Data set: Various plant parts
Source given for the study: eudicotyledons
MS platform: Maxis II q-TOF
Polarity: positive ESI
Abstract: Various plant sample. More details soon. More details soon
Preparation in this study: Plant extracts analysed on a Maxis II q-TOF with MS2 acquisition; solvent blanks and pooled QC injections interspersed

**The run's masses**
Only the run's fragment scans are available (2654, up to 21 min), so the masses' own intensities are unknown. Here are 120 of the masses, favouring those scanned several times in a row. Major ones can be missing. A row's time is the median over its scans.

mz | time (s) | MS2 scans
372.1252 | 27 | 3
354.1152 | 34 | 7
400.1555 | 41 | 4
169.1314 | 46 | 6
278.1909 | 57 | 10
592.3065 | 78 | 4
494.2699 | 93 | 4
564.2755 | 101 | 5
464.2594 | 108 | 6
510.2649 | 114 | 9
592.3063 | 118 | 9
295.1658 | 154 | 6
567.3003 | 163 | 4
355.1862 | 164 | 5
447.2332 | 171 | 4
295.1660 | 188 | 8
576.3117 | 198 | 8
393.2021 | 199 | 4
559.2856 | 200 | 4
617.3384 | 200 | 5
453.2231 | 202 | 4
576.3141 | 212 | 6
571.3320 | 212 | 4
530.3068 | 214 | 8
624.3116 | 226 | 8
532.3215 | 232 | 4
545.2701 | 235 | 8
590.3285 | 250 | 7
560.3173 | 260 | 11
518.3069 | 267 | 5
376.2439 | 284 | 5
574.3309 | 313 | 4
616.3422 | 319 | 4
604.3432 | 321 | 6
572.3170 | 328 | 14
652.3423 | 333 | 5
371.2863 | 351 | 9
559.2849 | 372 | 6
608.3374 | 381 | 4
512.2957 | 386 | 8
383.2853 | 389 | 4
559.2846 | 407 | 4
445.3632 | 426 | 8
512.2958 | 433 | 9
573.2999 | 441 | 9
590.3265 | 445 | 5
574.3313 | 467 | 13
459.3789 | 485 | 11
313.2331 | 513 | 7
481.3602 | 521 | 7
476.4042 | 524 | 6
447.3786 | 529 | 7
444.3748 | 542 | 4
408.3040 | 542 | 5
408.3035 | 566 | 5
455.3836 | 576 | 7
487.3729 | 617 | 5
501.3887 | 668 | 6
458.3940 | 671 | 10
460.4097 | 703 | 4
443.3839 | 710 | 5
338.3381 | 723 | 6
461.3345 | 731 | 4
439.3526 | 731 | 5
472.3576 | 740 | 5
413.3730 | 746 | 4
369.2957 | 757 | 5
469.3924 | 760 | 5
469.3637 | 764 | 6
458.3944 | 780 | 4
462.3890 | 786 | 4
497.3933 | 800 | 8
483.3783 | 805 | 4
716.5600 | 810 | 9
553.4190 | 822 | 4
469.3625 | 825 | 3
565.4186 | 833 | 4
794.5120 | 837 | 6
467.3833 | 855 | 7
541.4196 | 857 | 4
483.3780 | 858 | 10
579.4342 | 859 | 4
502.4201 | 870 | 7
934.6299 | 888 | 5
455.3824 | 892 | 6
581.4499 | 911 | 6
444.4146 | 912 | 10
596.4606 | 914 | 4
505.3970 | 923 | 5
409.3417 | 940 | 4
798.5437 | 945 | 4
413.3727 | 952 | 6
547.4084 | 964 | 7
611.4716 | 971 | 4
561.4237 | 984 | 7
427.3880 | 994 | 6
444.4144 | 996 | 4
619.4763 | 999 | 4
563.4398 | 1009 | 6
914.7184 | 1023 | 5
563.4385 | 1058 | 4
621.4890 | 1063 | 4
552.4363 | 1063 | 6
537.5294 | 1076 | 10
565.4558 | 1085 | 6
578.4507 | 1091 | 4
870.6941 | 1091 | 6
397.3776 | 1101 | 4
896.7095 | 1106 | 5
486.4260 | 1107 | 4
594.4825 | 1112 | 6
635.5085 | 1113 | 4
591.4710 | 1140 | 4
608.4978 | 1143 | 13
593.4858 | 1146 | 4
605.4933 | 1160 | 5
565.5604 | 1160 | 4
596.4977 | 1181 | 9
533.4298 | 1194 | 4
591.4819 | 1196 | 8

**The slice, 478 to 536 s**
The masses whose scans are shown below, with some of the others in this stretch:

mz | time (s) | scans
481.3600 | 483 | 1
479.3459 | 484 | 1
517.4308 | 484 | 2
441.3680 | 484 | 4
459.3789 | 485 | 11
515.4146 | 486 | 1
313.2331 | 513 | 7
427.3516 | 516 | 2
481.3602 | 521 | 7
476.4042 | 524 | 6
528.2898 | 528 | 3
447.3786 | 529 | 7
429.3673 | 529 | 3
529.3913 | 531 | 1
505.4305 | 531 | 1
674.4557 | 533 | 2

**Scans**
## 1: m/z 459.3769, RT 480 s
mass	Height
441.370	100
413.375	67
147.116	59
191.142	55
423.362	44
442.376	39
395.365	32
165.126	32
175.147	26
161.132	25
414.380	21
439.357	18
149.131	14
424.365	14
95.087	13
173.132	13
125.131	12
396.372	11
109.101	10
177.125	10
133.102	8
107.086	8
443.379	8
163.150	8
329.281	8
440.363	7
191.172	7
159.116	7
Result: C30H51O3+; most likely C30H50O3 as [M+H]+. No structure assigned. Estimated probability 0.87.
Peaks: 95.087 = C7H11+; 107.086 = C8H11+; 109.101 = C8H13+; 125.131 = C9H17+; 133.102 = C10H13+; 147.116 = C11H15+; 159.116 = C12H15+; 165.126 = C11H17O+; 173.132 = C13H17+; 177.125 = C12H17O+; 191.142 = C13H19O+; 329.281 = C23H37O+; 395.365 = C29H47+ (CH2O2 + H2O lost); 413.375 = C29H49O+ (CH2O2 lost); 423.362 = C30H47O+ (2 H2O lost); 441.370 = C30H49O2+ (H2O lost)

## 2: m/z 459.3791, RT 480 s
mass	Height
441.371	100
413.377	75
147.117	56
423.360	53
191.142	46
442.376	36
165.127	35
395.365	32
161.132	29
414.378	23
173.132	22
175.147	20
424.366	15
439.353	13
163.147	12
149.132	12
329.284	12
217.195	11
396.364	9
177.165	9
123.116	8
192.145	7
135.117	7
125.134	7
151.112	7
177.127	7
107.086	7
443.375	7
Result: C30H51O3+; most likely C30H50O3 as [M+H]+. No structure assigned. Estimated probability 0.87.
Peaks: 107.086 = C8H11+; 125.134 = C9H17+; 147.117 = C11H15+; 151.112 = C10H15O+; 165.127 = C11H17O+; 173.132 = C13H17+; 177.127 = C12H17O+; 177.165 = C13H21+; 191.142 = C13H19O+; 217.195 = C16H25+; 329.284 = C23H37O+; 395.365 = C29H47+ (CH2O2 + H2O lost); 413.377 = C29H49O+ (CH2O2 lost); 423.360 = C30H47O+ (2 H2O lost); 441.371 = C30H49O2+ (H2O lost)

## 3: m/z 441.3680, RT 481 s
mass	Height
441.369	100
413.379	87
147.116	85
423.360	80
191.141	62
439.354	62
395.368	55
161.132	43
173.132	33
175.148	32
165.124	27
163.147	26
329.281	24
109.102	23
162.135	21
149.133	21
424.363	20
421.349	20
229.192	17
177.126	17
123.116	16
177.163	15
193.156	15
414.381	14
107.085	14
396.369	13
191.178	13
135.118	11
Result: Ion formula probably C30H49O2+. This scan alone may not settle the call. Estimated probability 0.68.
Peaks: 107.085 = C8H11+; 109.102 = C8H13+; 147.116 = C11H15+; 173.132 = C13H17+; 177.126 = C12H17O+; 177.163 = C13H21+; 191.141 = C13H19O+; 229.192 = C17H25+; 329.281 = C23H37O+; 395.368 = C29H47+ (CH2O2 lost); 413.379 = C29H49O+ (CO lost); 423.360 = C30H47O+ (H2O lost); 441.369 = C30H49O2+ (precursor)

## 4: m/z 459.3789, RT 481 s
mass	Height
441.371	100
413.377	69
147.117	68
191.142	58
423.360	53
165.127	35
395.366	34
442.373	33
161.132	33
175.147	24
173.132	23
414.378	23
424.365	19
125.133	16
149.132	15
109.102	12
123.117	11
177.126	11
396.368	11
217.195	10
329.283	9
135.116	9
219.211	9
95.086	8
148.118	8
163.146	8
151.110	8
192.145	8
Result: C30H51O3+; most likely C30H50O3 as [M+H]+. No structure assigned. Estimated probability 0.87.
Peaks: 95.086 = C7H11+; 109.102 = C8H13+; 125.133 = C9H17+; 147.117 = C11H15+; 151.110 = C10H15O+; 165.127 = C11H17O+; 173.132 = C13H17+; 177.126 = C12H17O+; 191.142 = C13H19O+; 217.195 = C16H25+; 219.211 = C16H27+; 329.283 = C23H37O+; 395.366 = C29H47+ (CH2O2 + H2O lost); 413.377 = C29H49O+ (CH2O2 lost); 423.360 = C30H47O+ (2 H2O lost); 441.371 = C30H49O2+ (H2O lost)

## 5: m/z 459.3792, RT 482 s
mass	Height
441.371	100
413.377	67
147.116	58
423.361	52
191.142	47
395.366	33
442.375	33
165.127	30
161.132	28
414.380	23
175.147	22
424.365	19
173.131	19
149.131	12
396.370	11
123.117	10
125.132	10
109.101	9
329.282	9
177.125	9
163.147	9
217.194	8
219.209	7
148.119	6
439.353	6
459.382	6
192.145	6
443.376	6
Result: C30H51O3+; most likely C30H50O3 as [M+H]+. No structure assigned. Estimated probability 0.87.
Peaks: 109.101 = C8H13+; 125.132 = C9H17+; 147.116 = C11H15+; 165.127 = C11H17O+; 173.131 = C13H17+; 177.125 = C12H17O+; 191.142 = C13H19O+; 217.194 = C16H25+; 219.209 = C16H27+; 329.282 = C23H37O+; 395.366 = C29H47+ (CH2O2 + H2O lost); 413.377 = C29H49O+ (CH2O2 lost); 423.361 = C30H47O+ (2 H2O lost); 441.371 = C30H49O2+ (H2O lost); 459.382 = C30H51O3+ (precursor)

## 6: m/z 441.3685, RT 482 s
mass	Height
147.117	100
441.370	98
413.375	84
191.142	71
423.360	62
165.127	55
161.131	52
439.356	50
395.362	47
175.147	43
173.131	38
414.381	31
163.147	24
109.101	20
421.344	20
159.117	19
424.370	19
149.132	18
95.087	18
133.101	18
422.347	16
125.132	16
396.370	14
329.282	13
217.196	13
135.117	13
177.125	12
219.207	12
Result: Ion formula probably C30H49O2+. May be an in-source fragment. Estimated probability 0.78.
Peaks: 95.087 = C7H11+; 109.101 = C8H13+; 125.132 = C9H17+; 133.101 = C10H13+; 147.117 = C11H15+; 159.117 = C12H15+; 165.127 = C11H17O+; 173.131 = C13H17+; 191.142 = C13H19O+; 217.196 = C16H25+; 329.282 = C23H37O+; 395.362 = C29H47+ (CH2O2 lost); 413.375 = C29H49O+ (CO lost); 423.360 = C30H47O+ (H2O lost); 441.370 = C30H49O2+ (precursor)

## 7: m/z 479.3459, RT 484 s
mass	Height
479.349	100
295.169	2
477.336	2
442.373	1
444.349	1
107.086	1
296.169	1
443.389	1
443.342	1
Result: Ion formula probably C30H48NaO3+. Another ion of the same compound would help confirm this.

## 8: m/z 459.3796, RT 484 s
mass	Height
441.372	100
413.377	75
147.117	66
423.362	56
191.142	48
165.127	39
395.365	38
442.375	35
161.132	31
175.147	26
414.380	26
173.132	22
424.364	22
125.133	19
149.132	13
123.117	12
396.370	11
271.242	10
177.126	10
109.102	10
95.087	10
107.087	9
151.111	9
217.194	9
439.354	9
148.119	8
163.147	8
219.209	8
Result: C30H51O3+; most likely C30H50O3 as [M+H]+. No structure assigned. Estimated probability 0.87.
Peaks: 95.087 = C7H11+; 107.087 = C8H11+; 109.102 = C8H13+; 125.133 = C9H17+; 147.117 = C11H15+; 151.111 = C10H15O+; 165.127 = C11H17O+; 173.132 = C13H17+; 177.126 = C12H17O+; 191.142 = C13H19O+; 217.194 = C16H25+; 219.209 = C16H27+; 271.242 = C20H31+; 395.365 = C29H47+ (CH2O2 + H2O lost); 413.377 = C29H49O+ (CH2O2 lost); 423.362 = C30H47O+ (2 H2O lost); 441.372 = C30H49O2+ (H2O lost)

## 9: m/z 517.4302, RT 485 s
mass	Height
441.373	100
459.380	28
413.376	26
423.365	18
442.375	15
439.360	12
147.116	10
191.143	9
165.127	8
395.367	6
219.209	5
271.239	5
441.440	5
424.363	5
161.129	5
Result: Formula candidates: C33H57O4+, score 0.16. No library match.

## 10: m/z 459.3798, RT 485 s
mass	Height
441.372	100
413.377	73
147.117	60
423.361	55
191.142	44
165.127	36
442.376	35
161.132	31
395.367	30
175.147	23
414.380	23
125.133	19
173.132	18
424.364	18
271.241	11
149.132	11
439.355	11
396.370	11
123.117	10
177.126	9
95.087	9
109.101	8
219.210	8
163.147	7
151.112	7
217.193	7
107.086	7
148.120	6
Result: C30H51O3+; most likely C30H50O3 as [M+H]+. No structure assigned. Estimated probability 0.87.
Peaks: 95.087 = C7H11+; 107.086 = C8H11+; 109.101 = C8H13+; 125.133 = C9H17+; 147.117 = C11H15+; 151.112 = C10H15O+; 165.127 = C11H17O+; 173.132 = C13H17+; 177.126 = C12H17O+; 191.142 = C13H19O+; 217.193 = C16H25+; 219.210 = C16H27+; 271.241 = C20H31+; 395.367 = C29H47+ (CH2O2 + H2O lost); 413.377 = C29H49O+ (CH2O2 lost); 423.361 = C30H47O+ (2 H2O lost); 441.372 = C30H49O2+ (H2O lost)

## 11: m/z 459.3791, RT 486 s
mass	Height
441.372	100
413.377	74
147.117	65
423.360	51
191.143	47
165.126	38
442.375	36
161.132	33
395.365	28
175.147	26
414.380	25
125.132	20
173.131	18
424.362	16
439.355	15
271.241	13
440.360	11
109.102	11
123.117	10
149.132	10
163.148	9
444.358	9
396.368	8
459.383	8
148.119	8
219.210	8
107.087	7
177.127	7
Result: C30H51O3+; most likely C30H50O3 as [M+H]+. No structure assigned. Estimated probability 0.87.
Peaks: 109.102 = C8H13+; 125.132 = C9H17+; 147.117 = C11H15+; 165.126 = C11H17O+; 173.131 = C13H17+; 177.127 = C12H17O+; 191.143 = C13H19O+; 219.210 = C16H27+; 271.241 = C20H31+; 395.365 = C29H47+ (CH2O2 + H2O lost); 413.377 = C29H49O+ (CH2O2 lost); 423.360 = C30H47O+ (2 H2O lost); 441.372 = C30H49O2+ (H2O lost); 459.383 = C30H51O3+ (precursor)

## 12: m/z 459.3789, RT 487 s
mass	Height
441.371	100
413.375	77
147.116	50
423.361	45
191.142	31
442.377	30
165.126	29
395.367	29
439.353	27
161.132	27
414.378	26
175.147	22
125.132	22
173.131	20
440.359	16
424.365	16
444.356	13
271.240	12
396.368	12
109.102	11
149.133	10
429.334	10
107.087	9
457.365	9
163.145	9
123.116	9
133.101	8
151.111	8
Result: C30H51O3+; most likely C30H50O3 as [M+H]+. No structure assigned. Estimated probability 0.87.
Peaks: 109.102 = C8H13+; 125.132 = C9H17+; 133.101 = C10H13+; 147.116 = C11H15+; 151.111 = C10H15O+; 165.126 = C11H17O+; 173.131 = C13H17+; 191.142 = C13H19O+; 271.240 = C20H31+; 395.367 = C29H47+ (CH2O2 + H2O lost); 413.375 = C29H49O+ (CH2O2 lost); 423.361 = C30H47O+ (2 H2O lost); 429.334 = C28H45O3+ (C2H6 lost); 441.371 = C30H49O2+ (H2O lost)

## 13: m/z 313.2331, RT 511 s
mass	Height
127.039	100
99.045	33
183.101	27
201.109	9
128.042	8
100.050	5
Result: C18H33O4+; most likely C18H32O4 as [M+H]+. No structure assigned. Estimated probability 0.92. Likely class: Fatty Acyls.
Peaks: 99.045 = C5H7O2+; 127.039 = C6H7O3+; 183.101 = C10H15O3+

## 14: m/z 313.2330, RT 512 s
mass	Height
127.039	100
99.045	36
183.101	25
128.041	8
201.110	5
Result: C18H33O4+; most likely C18H32O4 as [M+H]+. No structure assigned. Estimated probability 0.93. Likely class: Fatty Acyls.
Peaks: 99.045 = C5H7O2+; 127.039 = C6H7O3+; 183.101 = C10H15O3+; 201.110 = C10H17O4+

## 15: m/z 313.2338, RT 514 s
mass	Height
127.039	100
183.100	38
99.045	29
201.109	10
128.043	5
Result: C18H33O4+; most likely C18H32O4 as [M+H]+. No structure assigned. Estimated probability 0.93.
Peaks: 99.045 = C5H7O2+; 127.039 = C6H7O3+; 183.100 = C10H15O3+; 201.109 = C10H17O4+

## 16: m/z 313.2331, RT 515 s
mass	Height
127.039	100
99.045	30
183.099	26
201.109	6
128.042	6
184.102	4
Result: C18H33O4+; most likely C18H32O4 as [M+H]+. No structure assigned. Estimated probability 0.93. Likely class: Fatty Acyls.
Peaks: 99.045 = C5H7O2+; 127.039 = C6H7O3+; 183.099 = C10H15O3+

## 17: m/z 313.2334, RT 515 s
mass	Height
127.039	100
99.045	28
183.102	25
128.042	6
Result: C18H33O4+; most likely C18H32O4 as [M+H]+. No structure assigned. Estimated probability 0.93.
Peaks: 99.045 = C5H7O2+; 127.039 = C6H7O3+; 183.102 = C10H15O3+

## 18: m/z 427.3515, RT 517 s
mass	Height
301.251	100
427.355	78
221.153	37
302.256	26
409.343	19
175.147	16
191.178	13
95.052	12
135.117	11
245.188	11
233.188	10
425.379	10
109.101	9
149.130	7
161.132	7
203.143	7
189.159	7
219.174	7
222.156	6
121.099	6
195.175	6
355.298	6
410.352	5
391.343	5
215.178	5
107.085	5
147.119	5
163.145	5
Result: Ion formula probably C29H47O2+. This scan alone may not settle the call. Estimated probability 0.61.
Chance of each structure for C29H46O2 [M+H]+: CC(C)=CCCC(C)C1CCC2C3CC=C4C(C)(C)C(O)CCC4(C)C3CC(=O)C12C (9%); CC(C)=CCCC(C)C1CCC2C3=C(CCC21C)C1(C)CCC(O)C(C)(C=O)C1CC3 (6%); CC(C)=CCCC(C)C1CCC2C3CC=C4C(C)(C)C(=O)C(O)CC4(C)C3CCC12C (4%); none of these (81%)
Peaks: 107.085 = C8H11+; 109.101 = C8H13+; 195.175 = C13H23O+; 203.143 = C14H19O+; 215.178 = C16H23+; 219.174 = C15H23O+; 221.153 = C14H21O2+; 233.188 = C16H25O+; 245.188 = C17H25O+; 301.251 = C21H33O+; 355.298 = C25H39O+ (C4H8O lost); 409.343 = C29H45O+ (H2O lost); 427.355 = C29H47O2+ (precursor)

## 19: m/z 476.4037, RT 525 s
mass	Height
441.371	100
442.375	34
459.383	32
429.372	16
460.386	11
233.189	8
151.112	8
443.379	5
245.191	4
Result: C30H54NO3+; most likely C30H50O3 as [M+NH4]+. No structure assigned. This scan alone may not settle the call. Estimated probability 0.85.
Peaks: 151.112 = C10H15O+; 233.189 = C16H25O+; 245.191 = C17H25O+; 429.372 = C29H49O2+ (CH5NO lost); 441.371 = C30H49O2+ (H2O + NH3 lost); 459.383 = C30H51O3+ (NH3 lost)

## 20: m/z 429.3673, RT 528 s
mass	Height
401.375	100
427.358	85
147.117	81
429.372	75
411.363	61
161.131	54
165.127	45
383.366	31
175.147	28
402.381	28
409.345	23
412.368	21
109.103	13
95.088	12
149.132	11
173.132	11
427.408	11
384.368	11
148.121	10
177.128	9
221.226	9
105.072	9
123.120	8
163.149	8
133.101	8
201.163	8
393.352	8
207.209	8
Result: Precursor loses CO to 401.375. No formula scored well. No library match.

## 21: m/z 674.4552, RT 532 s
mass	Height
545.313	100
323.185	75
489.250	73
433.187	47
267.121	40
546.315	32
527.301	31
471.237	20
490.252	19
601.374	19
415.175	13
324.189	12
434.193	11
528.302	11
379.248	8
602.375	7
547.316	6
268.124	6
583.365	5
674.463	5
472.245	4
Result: C39H64NO8+; most likely C39H60O8 as [M+NH4]+. No structure assigned. Estimated probability 0.92. Likely class: Benzene and substituted derivatives.
Chance of each structure for C39H60O8 [M+NH4]+: CC(C)(C)c1cc(CCC(=O)OCC(CO)(CO)COC(=O)CCc2cc(C(C)(C)C)c(O)c(C(C)(C)C)c2)cc(C(C)(C)C)c1O (54%); none of these (46%)
Peaks: 267.121 = C14H19O5+; 323.185 = C18H27O5+; 379.248 = C22H35O5+; 433.187 = C23H29O8+; 489.250 = C27H37O8+; 545.313 = C31H45O8+; 601.374 = C35H53O8+ (C4H11N lost); 674.463 = C39H64NO8+ (precursor)

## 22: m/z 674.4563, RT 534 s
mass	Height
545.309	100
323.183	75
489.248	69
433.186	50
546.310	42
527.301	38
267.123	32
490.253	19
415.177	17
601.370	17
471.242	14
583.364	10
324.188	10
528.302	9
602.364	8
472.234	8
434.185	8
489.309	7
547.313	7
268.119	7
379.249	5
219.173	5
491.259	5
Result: The ion is C39H64NO8+. Estimated probability 0.94. Likely class: Benzene and substituted derivatives.
Peaks: 219.173 = C15H23O+; 267.123 = C14H19O5+; 268.119 = C13H18NO5+; 323.183 = C18H27O5+; 379.249 = C22H35O5+; 433.186 = C23H29O8+; 489.248 = C27H37O8+; 545.309 = C31H45O8+; 601.370 = C35H53O8+ (C4H11N lost); 602.364 = C34H52NO8+ (C5H12 lost)

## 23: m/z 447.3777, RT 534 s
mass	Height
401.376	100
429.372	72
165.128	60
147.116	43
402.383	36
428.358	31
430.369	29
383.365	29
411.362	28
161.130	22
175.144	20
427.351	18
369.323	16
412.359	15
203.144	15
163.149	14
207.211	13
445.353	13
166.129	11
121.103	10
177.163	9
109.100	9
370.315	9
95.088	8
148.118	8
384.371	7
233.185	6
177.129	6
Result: Formula candidates: C29H51O3+, score 0.35; C24H51N2O5+, score 0.12. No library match.

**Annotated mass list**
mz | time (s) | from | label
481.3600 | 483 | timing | probably [M+Na]+ of the molecule that gives 459.3789 (C30H50O3)
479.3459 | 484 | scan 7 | tentatively C30H48NaO3+
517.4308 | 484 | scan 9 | unknown
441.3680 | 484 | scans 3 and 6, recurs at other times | tentatively C30H49O2+ (perhaps background, or a peak's tail)
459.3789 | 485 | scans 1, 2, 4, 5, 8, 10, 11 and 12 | probably C30H50O3 [M+H]+
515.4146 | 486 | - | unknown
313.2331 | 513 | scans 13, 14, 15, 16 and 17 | probably C18H32O4 [M+H]+
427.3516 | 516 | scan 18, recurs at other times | tentatively C29H47O2+ (perhaps background, or a peak's tail)
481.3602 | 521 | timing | probably [M+Na]+ of the molecule that gives 476.4042 (C30H50O3)
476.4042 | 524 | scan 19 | probably C30H50O3 [M+NH4]+
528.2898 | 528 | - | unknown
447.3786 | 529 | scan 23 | unknown
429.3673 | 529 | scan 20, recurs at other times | unknown (perhaps background, or a peak's tail)
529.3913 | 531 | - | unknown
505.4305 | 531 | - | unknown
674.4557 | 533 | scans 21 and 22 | probably C39H60O8 [M+NH4]+

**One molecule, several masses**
- At 485 s, 2 masses probably come from one molecule, C30H50O3: 459.3789 [M+H]+ and 481.3600 [M+Na]+.
- At 524 s, 2 masses probably come from one molecule, C30H50O3: 476.4042 [M+NH4]+ and 481.3602 [M+Na]+.